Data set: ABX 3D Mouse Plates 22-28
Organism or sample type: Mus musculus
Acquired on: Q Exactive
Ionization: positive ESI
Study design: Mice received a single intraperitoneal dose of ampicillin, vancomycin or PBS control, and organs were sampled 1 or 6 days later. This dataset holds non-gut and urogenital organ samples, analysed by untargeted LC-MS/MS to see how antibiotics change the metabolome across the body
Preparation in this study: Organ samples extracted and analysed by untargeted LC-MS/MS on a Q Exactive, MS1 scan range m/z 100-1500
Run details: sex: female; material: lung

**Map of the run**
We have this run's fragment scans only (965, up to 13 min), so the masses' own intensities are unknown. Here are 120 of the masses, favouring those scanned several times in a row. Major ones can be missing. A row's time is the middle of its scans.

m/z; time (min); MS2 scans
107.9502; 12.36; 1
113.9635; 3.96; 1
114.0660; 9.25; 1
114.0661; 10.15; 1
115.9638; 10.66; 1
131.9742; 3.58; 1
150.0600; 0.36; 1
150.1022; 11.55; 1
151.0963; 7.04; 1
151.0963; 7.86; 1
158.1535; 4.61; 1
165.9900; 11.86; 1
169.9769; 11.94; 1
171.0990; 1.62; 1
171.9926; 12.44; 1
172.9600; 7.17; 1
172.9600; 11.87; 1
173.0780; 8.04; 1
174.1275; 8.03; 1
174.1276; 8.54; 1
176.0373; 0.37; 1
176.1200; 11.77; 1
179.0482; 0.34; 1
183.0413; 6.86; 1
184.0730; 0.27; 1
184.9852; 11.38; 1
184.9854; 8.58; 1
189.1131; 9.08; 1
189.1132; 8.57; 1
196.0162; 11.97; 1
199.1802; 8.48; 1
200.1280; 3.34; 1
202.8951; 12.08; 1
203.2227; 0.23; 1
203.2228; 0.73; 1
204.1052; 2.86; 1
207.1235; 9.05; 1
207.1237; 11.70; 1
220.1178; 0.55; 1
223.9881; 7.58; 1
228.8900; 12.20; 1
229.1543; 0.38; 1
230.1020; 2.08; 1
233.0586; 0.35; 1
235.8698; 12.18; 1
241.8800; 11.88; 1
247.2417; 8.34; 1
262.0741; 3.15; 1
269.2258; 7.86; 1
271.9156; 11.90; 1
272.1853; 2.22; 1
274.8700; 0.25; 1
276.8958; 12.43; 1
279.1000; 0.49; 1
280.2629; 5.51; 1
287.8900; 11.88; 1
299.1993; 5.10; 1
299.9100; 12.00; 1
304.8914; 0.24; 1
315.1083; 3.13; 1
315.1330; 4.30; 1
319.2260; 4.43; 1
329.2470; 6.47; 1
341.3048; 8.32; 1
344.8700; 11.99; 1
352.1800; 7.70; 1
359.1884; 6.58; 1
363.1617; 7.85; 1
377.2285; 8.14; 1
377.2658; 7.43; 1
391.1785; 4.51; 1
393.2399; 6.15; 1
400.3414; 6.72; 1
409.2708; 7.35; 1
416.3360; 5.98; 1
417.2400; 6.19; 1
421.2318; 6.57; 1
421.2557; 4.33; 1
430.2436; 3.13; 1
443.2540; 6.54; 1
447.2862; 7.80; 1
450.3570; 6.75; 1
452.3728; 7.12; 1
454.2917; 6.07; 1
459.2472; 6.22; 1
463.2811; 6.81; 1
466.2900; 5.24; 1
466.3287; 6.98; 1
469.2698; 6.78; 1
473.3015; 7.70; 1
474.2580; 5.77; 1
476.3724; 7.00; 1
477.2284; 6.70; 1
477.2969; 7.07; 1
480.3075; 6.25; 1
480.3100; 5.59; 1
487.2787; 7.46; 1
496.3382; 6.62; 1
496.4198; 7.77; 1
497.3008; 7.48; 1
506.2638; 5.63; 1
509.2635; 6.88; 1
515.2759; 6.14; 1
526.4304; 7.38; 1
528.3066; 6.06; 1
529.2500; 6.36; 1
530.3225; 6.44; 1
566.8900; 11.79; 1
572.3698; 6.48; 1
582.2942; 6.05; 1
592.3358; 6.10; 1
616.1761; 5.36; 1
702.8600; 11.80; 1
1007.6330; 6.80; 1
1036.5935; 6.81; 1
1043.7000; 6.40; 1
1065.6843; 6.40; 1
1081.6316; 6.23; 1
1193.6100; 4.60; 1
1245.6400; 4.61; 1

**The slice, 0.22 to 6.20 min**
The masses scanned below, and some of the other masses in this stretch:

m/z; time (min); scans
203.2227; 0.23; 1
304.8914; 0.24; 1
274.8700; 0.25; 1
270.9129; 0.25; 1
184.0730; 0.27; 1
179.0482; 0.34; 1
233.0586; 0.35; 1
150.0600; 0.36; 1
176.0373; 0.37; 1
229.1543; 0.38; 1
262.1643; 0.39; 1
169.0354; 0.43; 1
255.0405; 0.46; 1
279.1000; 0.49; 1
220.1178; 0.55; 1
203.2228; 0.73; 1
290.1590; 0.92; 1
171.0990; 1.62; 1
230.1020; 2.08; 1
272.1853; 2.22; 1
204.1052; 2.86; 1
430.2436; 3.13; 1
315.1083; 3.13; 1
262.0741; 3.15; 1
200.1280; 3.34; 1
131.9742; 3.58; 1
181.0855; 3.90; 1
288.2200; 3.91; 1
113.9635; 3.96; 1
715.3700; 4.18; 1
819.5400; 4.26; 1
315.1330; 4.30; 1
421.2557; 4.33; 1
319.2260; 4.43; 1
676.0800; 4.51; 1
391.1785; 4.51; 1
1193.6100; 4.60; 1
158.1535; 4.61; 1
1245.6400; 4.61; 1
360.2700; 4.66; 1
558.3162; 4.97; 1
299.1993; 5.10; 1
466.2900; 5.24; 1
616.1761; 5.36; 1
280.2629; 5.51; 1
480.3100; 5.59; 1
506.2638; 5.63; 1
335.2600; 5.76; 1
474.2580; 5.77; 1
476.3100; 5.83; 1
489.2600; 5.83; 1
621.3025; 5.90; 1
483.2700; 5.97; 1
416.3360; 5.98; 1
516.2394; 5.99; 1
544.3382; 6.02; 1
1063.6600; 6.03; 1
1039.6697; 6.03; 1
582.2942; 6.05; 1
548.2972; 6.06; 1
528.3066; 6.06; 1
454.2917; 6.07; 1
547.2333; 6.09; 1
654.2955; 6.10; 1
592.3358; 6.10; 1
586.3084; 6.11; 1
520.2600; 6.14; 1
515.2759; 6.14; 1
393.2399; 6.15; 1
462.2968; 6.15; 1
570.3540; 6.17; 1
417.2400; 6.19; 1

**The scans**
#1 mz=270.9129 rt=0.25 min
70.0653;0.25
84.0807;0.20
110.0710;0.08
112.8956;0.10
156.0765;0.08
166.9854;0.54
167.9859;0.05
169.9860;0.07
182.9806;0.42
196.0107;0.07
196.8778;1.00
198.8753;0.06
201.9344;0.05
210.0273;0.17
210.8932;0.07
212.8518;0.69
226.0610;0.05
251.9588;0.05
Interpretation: Likely inorganic or metal-containing ion.

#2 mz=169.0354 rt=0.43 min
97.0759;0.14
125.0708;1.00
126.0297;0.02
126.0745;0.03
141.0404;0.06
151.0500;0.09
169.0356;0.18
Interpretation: Ion formula C5H5N4O3+; adduct and structure open. A better scan would help confirm this. Much of the strong signal is not assigned to this ion.

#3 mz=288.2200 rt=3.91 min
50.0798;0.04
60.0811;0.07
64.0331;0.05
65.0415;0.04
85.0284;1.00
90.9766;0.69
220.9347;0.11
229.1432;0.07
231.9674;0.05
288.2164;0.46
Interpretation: Low-mass fragments fit 85.0284 C4H5O2+, 60.0811 C3H10N+. Possible markers: 85.0284 (the acylcarnitine marker).

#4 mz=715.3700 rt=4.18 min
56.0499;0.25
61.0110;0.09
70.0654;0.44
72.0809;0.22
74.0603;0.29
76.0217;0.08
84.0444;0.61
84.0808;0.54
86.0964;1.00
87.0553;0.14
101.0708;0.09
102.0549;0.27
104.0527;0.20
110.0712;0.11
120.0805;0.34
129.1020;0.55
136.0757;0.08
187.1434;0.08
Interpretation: Low-mass fragments fit 136.0757 C8H10NO+, 129.1020 C6H13N2O+, 120.0805 C8H10N+, 110.0712 C5H8N3+, 102.0549 C4H8NO2+, 101.0708 C4H9N2O+, 87.0553 C3H7N2O+, 86.0964 C5H12N+, 84.0808 C5H10N+, 84.0444 C4H6NO+, 74.0603 C3H8NO+, 72.0809 C4H10N+, 70.0654 C4H8N+, 56.0499 C3H6N+. Possible markers: 120.0805 (phenylalanine immonium), 86.0964 (leucine or isoleucine immonium), 84.0808 (lysine or pipecolate immonium). Formula candidates: C41H55N4O3S2+ 0.32.

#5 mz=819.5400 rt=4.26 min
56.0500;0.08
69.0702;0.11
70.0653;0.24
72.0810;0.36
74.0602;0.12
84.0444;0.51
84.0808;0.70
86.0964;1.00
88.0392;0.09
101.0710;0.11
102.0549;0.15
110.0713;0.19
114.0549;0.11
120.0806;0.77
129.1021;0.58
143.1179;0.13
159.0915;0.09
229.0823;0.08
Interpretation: Low-mass fragments fit 159.0915 C10H11N2+, 143.1179 C7H15N2O+, 129.1021 C6H13N2O+, 120.0806 C8H10N+, 114.0549 C5H8NO2+, 110.0713 C5H8N3+, 102.0549 C4H8NO2+, 101.0710 C4H9N2O+, 88.0392 C3H6NO2+, 86.0964 C5H12N+, 84.0808 C5H10N+, 84.0444 C4H6NO+, 74.0602 C3H8NO+, 72.0810 C4H10N+, 70.0653 C4H8N+, 69.0702 C5H9+, 56.0500 C3H6N+. Possible markers: 120.0806 (phenylalanine immonium), 110.0713 (histidine immonium), 86.0964 (leucine or isoleucine immonium).

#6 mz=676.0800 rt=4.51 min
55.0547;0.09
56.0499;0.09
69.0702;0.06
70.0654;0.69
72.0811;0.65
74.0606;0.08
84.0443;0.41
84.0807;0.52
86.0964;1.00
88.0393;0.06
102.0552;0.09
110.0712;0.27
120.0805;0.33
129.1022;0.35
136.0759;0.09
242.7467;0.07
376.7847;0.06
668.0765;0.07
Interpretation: Low-mass fragments fit 136.0759 C8H10NO+, 129.1022 C6H13N2O+, 120.0805 C8H10N+, 110.0712 C5H8N3+, 102.0552 C4H8NO2+, 88.0393 C3H6NO2+, 86.0964 C5H12N+, 84.0807 C5H10N+, 84.0443 C4H6NO+, 74.0606 C3H8NO+, 72.0811 C4H10N+, 70.0654 C4H8N+, 69.0702 C5H9+, 56.0499 C3H6N+, 55.0547 C4H7+. Possible markers: 120.0805 (phenylalanine immonium), 110.0712 (histidine immonium), 86.0964 (leucine or isoleucine immonium).

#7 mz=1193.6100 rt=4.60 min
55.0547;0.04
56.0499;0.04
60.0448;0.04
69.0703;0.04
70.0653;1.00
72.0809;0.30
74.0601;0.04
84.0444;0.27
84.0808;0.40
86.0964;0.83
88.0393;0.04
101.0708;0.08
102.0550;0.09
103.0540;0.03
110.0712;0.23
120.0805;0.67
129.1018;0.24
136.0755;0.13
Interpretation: Low-mass fragments fit 136.0755 C8H10NO+, 129.1018 C6H13N2O+, 120.0805 C8H10N+, 110.0712 C5H8N3+, 102.0550 C4H8NO2+, 101.0708 C4H9N2O+, 86.0964 C5H12N+, 84.0808 C5H10N+, 84.0444 C4H6NO+, 72.0809 C4H10N+, 70.0653 C4H8N+. Possible markers: 120.0805 (phenylalanine immonium), 110.0712 (histidine immonium), 86.0964 (leucine or isoleucine immonium).

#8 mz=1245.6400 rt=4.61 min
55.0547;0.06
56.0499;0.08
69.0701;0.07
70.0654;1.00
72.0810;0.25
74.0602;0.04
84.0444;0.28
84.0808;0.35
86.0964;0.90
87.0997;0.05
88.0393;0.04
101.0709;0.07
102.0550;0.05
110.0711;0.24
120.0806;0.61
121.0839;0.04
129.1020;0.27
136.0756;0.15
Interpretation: Low-mass fragments fit 136.0756 C8H10NO+, 129.1020 C6H13N2O+, 120.0806 C8H10N+, 110.0711 C5H8N3+, 102.0550 C4H8NO2+, 101.0709 C4H9N2O+, 86.0964 C5H12N+, 84.0808 C5H10N+, 84.0444 C4H6NO+, 72.0810 C4H10N+, 70.0654 C4H8N+, 69.0701 C5H9+, 56.0499 C3H6N+, 55.0547 C4H7+. Possible markers: 120.0806 (phenylalanine immonium), 110.0711 (histidine immonium), 86.0964 (leucine or isoleucine immonium).

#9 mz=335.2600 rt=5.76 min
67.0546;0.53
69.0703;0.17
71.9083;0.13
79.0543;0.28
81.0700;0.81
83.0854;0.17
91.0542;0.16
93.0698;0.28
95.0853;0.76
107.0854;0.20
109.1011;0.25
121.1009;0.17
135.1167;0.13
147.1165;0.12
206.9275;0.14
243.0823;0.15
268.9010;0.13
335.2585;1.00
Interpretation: Low-mass fragments fit 135.1167 C10H15+, 121.1009 C9H13+, 109.1011 C8H13+, 107.0854 C8H11+, 95.0853 C7H11+, 93.0698 C7H9+, 91.0542 C7H7+, 83.0854 C6H11+, 81.0700 C6H9+, 79.0543 C6H7+, 69.0703 C5H9+, 67.0546 C5H7+. Possible markers: 91.0542 (benzyl or tropylium). Formula candidates: C18H39O3S+ 0.42.

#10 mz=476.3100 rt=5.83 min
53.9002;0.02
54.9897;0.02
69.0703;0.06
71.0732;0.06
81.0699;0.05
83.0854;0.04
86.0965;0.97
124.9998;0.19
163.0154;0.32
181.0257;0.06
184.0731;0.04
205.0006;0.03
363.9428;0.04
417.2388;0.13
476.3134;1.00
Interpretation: Tentatively the lipid LPC O-14:0 (C22H48NO6P, [M+Na]+). This ion alone may not settle the call.
Peak assignments:
- 476.3134 C22H48NNaO6P+ (precursor)
- 417.2388 C19H39NaO6P+
- 86.0965 C5H12N+
- 83.0854 C6H11+
- 81.0699 C6H9+
- 69.0703 C5H9+

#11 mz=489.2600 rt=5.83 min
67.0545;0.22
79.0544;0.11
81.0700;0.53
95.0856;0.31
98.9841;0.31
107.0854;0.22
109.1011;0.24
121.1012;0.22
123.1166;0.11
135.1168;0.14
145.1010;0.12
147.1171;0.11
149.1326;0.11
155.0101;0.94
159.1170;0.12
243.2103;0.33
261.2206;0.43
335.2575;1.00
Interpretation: Best ion formula, uncertain: C24H42O8P+. Class: Glycerophospholipids.
Peak assignments:
- 335.2575 C21H35O3+
- 261.2206 C18H29O+
- 243.2103 C18H27+
- 159.1170 C12H15+
- 155.0101 C3H8O5P+
- 149.1326 C11H17+
- 147.1171 C11H15+
- 145.1010 C11H13+
- 135.1168 C10H15+
- 123.1166 C9H15+
- 121.1012 C9H13+
- 109.1011 C8H13+
- 107.0854 C8H11+
- 98.9841 H4O4P+
- 95.0856 C7H11+
- 81.0700 C6H9+
- 79.0544 C6H7+
- 67.0545 C5H7+

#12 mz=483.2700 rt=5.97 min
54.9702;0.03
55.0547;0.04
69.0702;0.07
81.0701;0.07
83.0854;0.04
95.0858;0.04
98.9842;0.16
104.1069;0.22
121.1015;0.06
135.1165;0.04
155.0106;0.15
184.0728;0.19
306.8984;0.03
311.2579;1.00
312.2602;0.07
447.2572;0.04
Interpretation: Tentatively the lipid LPG 16:1 (C22H43O9P, [M+H]+).
Peak assignments:
- 311.2579 C19H35O3+
- 155.0106 C3H8O5P+
- 135.1165 C10H15+
- 121.1015 C9H13+
- 98.9842 H4O4P+
- 95.0858 C7H11+
- 83.0854 C6H11+
- 81.0701 C6H9+
- 69.0702 C5H9+

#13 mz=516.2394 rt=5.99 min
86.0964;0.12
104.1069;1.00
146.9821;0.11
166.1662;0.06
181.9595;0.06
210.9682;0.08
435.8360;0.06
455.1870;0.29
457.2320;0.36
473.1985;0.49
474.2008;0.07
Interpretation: Low-mass fragments fit 104.1069 C5H14NO+, 86.0964 C5H12N+. Possible markers: 104.1069 (choline).

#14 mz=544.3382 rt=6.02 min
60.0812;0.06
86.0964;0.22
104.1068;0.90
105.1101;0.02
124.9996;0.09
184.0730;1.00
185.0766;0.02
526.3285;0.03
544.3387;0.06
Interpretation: Level 3: LPC 20:4 | C28H50NO7P | [M+H]+.
Peak assignments:
- 544.3387 C28H51NO7P+ (precursor)
- 184.0730 C5H15NO4P+
- 124.9996 C2H6O4P+
- 104.1068 C5H14NO+
- 86.0964 C5H12N+
- 60.0812 C3H10N+

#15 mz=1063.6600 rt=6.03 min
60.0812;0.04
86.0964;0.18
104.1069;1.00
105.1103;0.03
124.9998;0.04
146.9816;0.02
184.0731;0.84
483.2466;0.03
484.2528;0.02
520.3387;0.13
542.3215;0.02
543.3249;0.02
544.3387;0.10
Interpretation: Best ion formula, uncertain: C52H100N2NaO14P2+. What was isolated is the M+2 isotope of that ion.

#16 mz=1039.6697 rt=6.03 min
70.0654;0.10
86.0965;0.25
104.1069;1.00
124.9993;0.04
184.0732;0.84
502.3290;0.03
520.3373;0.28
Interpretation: Best ion formula, uncertain: C52H101N2O14P2+.
Peak assignments:
- 184.0732 C5H15NO4P+
- 104.1069 C5H14NO+
- 86.0965 C5H12N+
- 70.0654 C4H8N+

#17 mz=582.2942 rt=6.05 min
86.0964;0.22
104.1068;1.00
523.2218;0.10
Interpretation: Comes out with scan 14, and together they fit one molecule, C28H50NO7P, as [M+H]+ there and [M+K]+ here. Probably LPC 20:4, C28H50NO7P, as [M+K]+. A better scan would help confirm this.
Peak assignments:
- 523.2218 C25H41KO7P+
- 104.1068 C5H14NO+
- 86.0964 C5H12N+

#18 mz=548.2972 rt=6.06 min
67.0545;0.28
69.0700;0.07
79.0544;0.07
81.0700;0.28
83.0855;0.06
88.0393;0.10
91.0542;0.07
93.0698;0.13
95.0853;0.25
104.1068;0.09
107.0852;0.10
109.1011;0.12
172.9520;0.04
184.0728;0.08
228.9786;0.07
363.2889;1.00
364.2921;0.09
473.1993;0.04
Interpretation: Tentatively the lipid LPS 20:3 (C26H46NO9P, [M+H]+).
Peak assignments:
- 363.2889 C23H39O3+
- 184.0728 C5H15NO4P+
- 109.1011 C8H13+
- 107.0852 C8H11+
- 104.1068 C5H14NO+
- 95.0853 C7H11+
- 93.0698 C7H9+
- 91.0542 C7H7+
- 88.0393 C3H6NO2+
- 83.0855 C6H11+
- 81.0700 C6H9+
- 79.0544 C6H7+
- 69.0700 C5H9+
- 67.0545 C5H7+

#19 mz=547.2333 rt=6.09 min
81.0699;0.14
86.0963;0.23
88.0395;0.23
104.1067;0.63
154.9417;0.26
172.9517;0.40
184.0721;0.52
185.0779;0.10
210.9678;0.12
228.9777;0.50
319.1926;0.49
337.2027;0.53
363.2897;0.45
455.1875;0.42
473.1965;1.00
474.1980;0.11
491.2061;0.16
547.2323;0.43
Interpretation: Low-mass fragments fit 104.1067 C5H14NO+, 88.0395 C3H6NO2+, 86.0963 C5H12N+, 81.0699 C6H9+. Possible markers: 104.1067 (choline).

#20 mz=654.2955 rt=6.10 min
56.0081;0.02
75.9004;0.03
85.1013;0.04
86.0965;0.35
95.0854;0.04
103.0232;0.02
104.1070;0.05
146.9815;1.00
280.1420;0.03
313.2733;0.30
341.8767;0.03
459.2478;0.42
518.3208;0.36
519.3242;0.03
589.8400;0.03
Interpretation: Low-mass fragments fit 104.1070 C5H14NO+, 86.0965 C5H12N+. Possible markers: 86.0965 (leucine or isoleucine immonium).

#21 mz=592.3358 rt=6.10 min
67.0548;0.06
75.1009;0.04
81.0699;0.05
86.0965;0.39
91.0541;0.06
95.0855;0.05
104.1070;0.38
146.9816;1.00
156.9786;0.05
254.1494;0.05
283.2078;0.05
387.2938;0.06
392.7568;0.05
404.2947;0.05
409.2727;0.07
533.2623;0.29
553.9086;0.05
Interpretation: Probably LPC 22:5, C30H52NO7P, as [M+Na]+.
Peak assignments:
- 533.2623 C27H43NaO7P+
- 409.2727 C27H37O3+
- 404.2947 C28H38NO+
- 146.9816 C2H5NaO4P+
- 104.1070 C5H14NO+
- 95.0855 C7H11+
- 91.0541 C7H7+
- 86.0965 C5H12N+
- 81.0699 C6H9+
- 67.0548 C5H7+

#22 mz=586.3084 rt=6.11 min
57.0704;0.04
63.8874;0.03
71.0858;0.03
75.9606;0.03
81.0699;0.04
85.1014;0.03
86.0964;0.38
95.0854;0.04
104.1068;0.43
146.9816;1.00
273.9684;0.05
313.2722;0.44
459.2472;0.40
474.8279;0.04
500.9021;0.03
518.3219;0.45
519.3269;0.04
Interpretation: Low-mass fragments fit 104.1068 C5H14NO+, 86.0964 C5H12N+. Possible markers: 104.1068 (choline), 86.0964 (leucine or isoleucine immonium).

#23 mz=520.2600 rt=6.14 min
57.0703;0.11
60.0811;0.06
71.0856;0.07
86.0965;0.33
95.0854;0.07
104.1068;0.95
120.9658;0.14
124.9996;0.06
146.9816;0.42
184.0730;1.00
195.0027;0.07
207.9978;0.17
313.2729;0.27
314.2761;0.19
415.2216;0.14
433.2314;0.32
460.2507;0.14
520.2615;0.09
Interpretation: Low-mass fragments fit 104.1068 C5H14NO+, 95.0854 C7H11+, 86.0965 C5H12N+, 71.0856 C5H11+, 60.0811 C3H10N+, 57.0703 C4H9+. Possible markers: 104.1068 (choline).

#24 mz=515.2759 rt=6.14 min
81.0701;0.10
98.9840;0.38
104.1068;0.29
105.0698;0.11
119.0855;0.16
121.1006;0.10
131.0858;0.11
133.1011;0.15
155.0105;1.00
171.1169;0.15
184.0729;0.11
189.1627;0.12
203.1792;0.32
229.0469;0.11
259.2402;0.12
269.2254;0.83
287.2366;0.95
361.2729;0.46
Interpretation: Best ion formula, uncertain: C26H44O8P+.
Peak assignments:
- 361.2729 C23H37O3+
- 287.2366 C20H31O+
- 269.2254 C20H29+
- 229.0469 C6H14O7P+
- 203.1792 C15H23+
- 189.1627 C14H21+
- 171.1169 C13H15+
- 155.0105 C3H8O5P+
- 133.1011 C10H13+
- 131.0858 C10H11+
- 121.1006 C9H13+
- 119.0855 C9H11+
- 105.0698 C8H9+
- 98.9840 H4O4P+
- 81.0701 C6H9+

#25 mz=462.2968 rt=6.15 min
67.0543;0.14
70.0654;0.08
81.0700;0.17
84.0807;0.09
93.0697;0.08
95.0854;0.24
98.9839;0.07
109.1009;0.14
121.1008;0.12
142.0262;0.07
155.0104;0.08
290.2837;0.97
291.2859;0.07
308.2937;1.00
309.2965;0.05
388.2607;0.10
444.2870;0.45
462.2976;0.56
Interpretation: Probably LPE O-18:3, C23H44NO6P, as [M+H]+.
Peak assignments:
- 462.2976 C23H45NO6P+ (precursor)
- 444.2870 C23H43NO5P+
- 388.2607 C20H39NO4P+
- 308.2937 C20H38NO+
- 290.2837 C20H36N+
- 155.0104 C3H8O5P+
- 142.0262 C2H9NO4P+
- 121.1008 C9H13+
- 109.1009 C8H13+
- 98.9839 H4O4P+
- 95.0854 C7H11+
- 93.0697 C7H9+
- 84.0807 C5H10N+
- 81.0700 C6H9+
- 70.0654 C4H8N+
- 67.0543 C5H7+

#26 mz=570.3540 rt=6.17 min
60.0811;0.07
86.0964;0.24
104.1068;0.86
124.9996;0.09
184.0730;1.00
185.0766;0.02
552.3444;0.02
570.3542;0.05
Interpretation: Comes out with scan 21, and together they fit one molecule, C30H52NO7P, as [M+Na]+ there and [M+H]+ here. Level 3: LPC 22:5 | C30H52NO7P | [M+H]+.
Peak assignments:
- 570.3542 C30H53NO7P+ (precursor)
- 184.0730 C5H15NO4P+
- 124.9996 C2H6O4P+
- 104.1068 C5H14NO+
- 86.0964 C5H12N+
- 60.0811 C3H10N+

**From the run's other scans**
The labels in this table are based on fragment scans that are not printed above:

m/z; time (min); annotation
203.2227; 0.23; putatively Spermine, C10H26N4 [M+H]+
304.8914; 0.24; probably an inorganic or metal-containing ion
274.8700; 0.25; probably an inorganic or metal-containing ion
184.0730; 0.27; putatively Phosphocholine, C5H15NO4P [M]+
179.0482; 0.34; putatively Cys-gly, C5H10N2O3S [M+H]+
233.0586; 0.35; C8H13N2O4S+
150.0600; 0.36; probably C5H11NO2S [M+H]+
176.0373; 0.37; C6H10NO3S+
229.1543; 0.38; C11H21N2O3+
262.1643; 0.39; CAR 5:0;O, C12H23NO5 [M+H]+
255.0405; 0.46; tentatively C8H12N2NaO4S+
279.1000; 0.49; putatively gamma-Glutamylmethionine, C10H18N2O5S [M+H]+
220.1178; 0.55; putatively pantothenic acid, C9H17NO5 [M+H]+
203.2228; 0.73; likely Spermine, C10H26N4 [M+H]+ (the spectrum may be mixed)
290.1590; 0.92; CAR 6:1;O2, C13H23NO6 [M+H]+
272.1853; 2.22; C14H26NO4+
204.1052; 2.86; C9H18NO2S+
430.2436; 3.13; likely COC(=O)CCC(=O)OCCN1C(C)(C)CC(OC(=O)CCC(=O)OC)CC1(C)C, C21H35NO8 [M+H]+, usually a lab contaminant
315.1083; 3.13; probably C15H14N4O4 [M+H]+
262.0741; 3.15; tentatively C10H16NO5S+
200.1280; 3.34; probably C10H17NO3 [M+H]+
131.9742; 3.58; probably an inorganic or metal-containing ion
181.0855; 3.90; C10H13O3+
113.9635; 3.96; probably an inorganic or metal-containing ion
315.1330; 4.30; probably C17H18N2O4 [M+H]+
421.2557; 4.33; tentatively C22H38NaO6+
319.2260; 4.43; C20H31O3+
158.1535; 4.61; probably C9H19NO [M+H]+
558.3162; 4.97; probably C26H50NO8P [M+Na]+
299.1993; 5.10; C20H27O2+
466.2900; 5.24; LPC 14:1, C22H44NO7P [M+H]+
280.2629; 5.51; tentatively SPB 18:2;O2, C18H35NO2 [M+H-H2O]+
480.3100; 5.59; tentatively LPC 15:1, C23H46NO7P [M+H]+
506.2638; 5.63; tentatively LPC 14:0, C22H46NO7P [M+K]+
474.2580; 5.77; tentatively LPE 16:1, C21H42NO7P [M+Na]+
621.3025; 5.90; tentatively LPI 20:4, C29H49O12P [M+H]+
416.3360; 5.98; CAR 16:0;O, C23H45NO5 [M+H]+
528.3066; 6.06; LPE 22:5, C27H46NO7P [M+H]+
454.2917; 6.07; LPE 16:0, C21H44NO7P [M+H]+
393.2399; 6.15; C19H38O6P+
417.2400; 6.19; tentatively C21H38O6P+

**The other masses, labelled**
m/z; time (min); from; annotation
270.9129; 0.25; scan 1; probably an inorganic or metal-containing ion
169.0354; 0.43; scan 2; probably C5H5N4O3+ (the spectrum may be mixed)
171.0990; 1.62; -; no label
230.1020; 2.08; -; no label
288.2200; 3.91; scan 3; no label
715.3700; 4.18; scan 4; no label
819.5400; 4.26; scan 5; no label
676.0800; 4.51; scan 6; no label
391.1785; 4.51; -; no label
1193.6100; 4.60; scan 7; no label
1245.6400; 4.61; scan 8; no label
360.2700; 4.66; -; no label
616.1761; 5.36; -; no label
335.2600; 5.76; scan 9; no label
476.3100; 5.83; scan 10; tentatively LPC O-14:0, C22H48NO6P [M+Na]+
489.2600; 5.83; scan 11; tentatively C24H42O8P+
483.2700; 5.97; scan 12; tentatively LPG 16:1, C22H43O9P [M+H]+
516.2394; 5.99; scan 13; no label
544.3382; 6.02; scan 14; LPC 20:4, C28H50NO7P [M+H]+
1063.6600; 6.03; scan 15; perhaps an isotope peak of C52H100N2NaO14P2+
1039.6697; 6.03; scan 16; tentatively C52H101N2O14P2+
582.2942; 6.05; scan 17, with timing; probably [M+K]+ of the molecule that gives 544.3382 (LPC 20:4)
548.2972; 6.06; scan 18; tentatively LPS 20:3, C26H46NO9P [M+H]+
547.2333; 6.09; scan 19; no label
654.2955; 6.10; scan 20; no label
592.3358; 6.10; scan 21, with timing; probably [M+Na]+ of the molecule that gives 570.3540 (LPC 22:5)
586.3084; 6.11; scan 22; no label
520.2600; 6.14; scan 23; no label
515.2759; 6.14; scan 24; tentatively C26H44O8P+
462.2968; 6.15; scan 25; likely LPE O-18:3, C23H44NO6P [M+H]+
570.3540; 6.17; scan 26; LPC 22:5, C30H52NO7P [M+H]+

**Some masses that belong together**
- At 6.02 min, 2 masses probably come from one molecule, LPC 20:4 (C28H50NO7P): 544.3382 [M+H]+ and 582.2942 [M+K]+.
- At 6.17 min, 2 masses probably come from one molecule, LPC 22:5 (C30H52NO7P): 570.3540 [M+H]+ and 592.3358 [M+Na]+.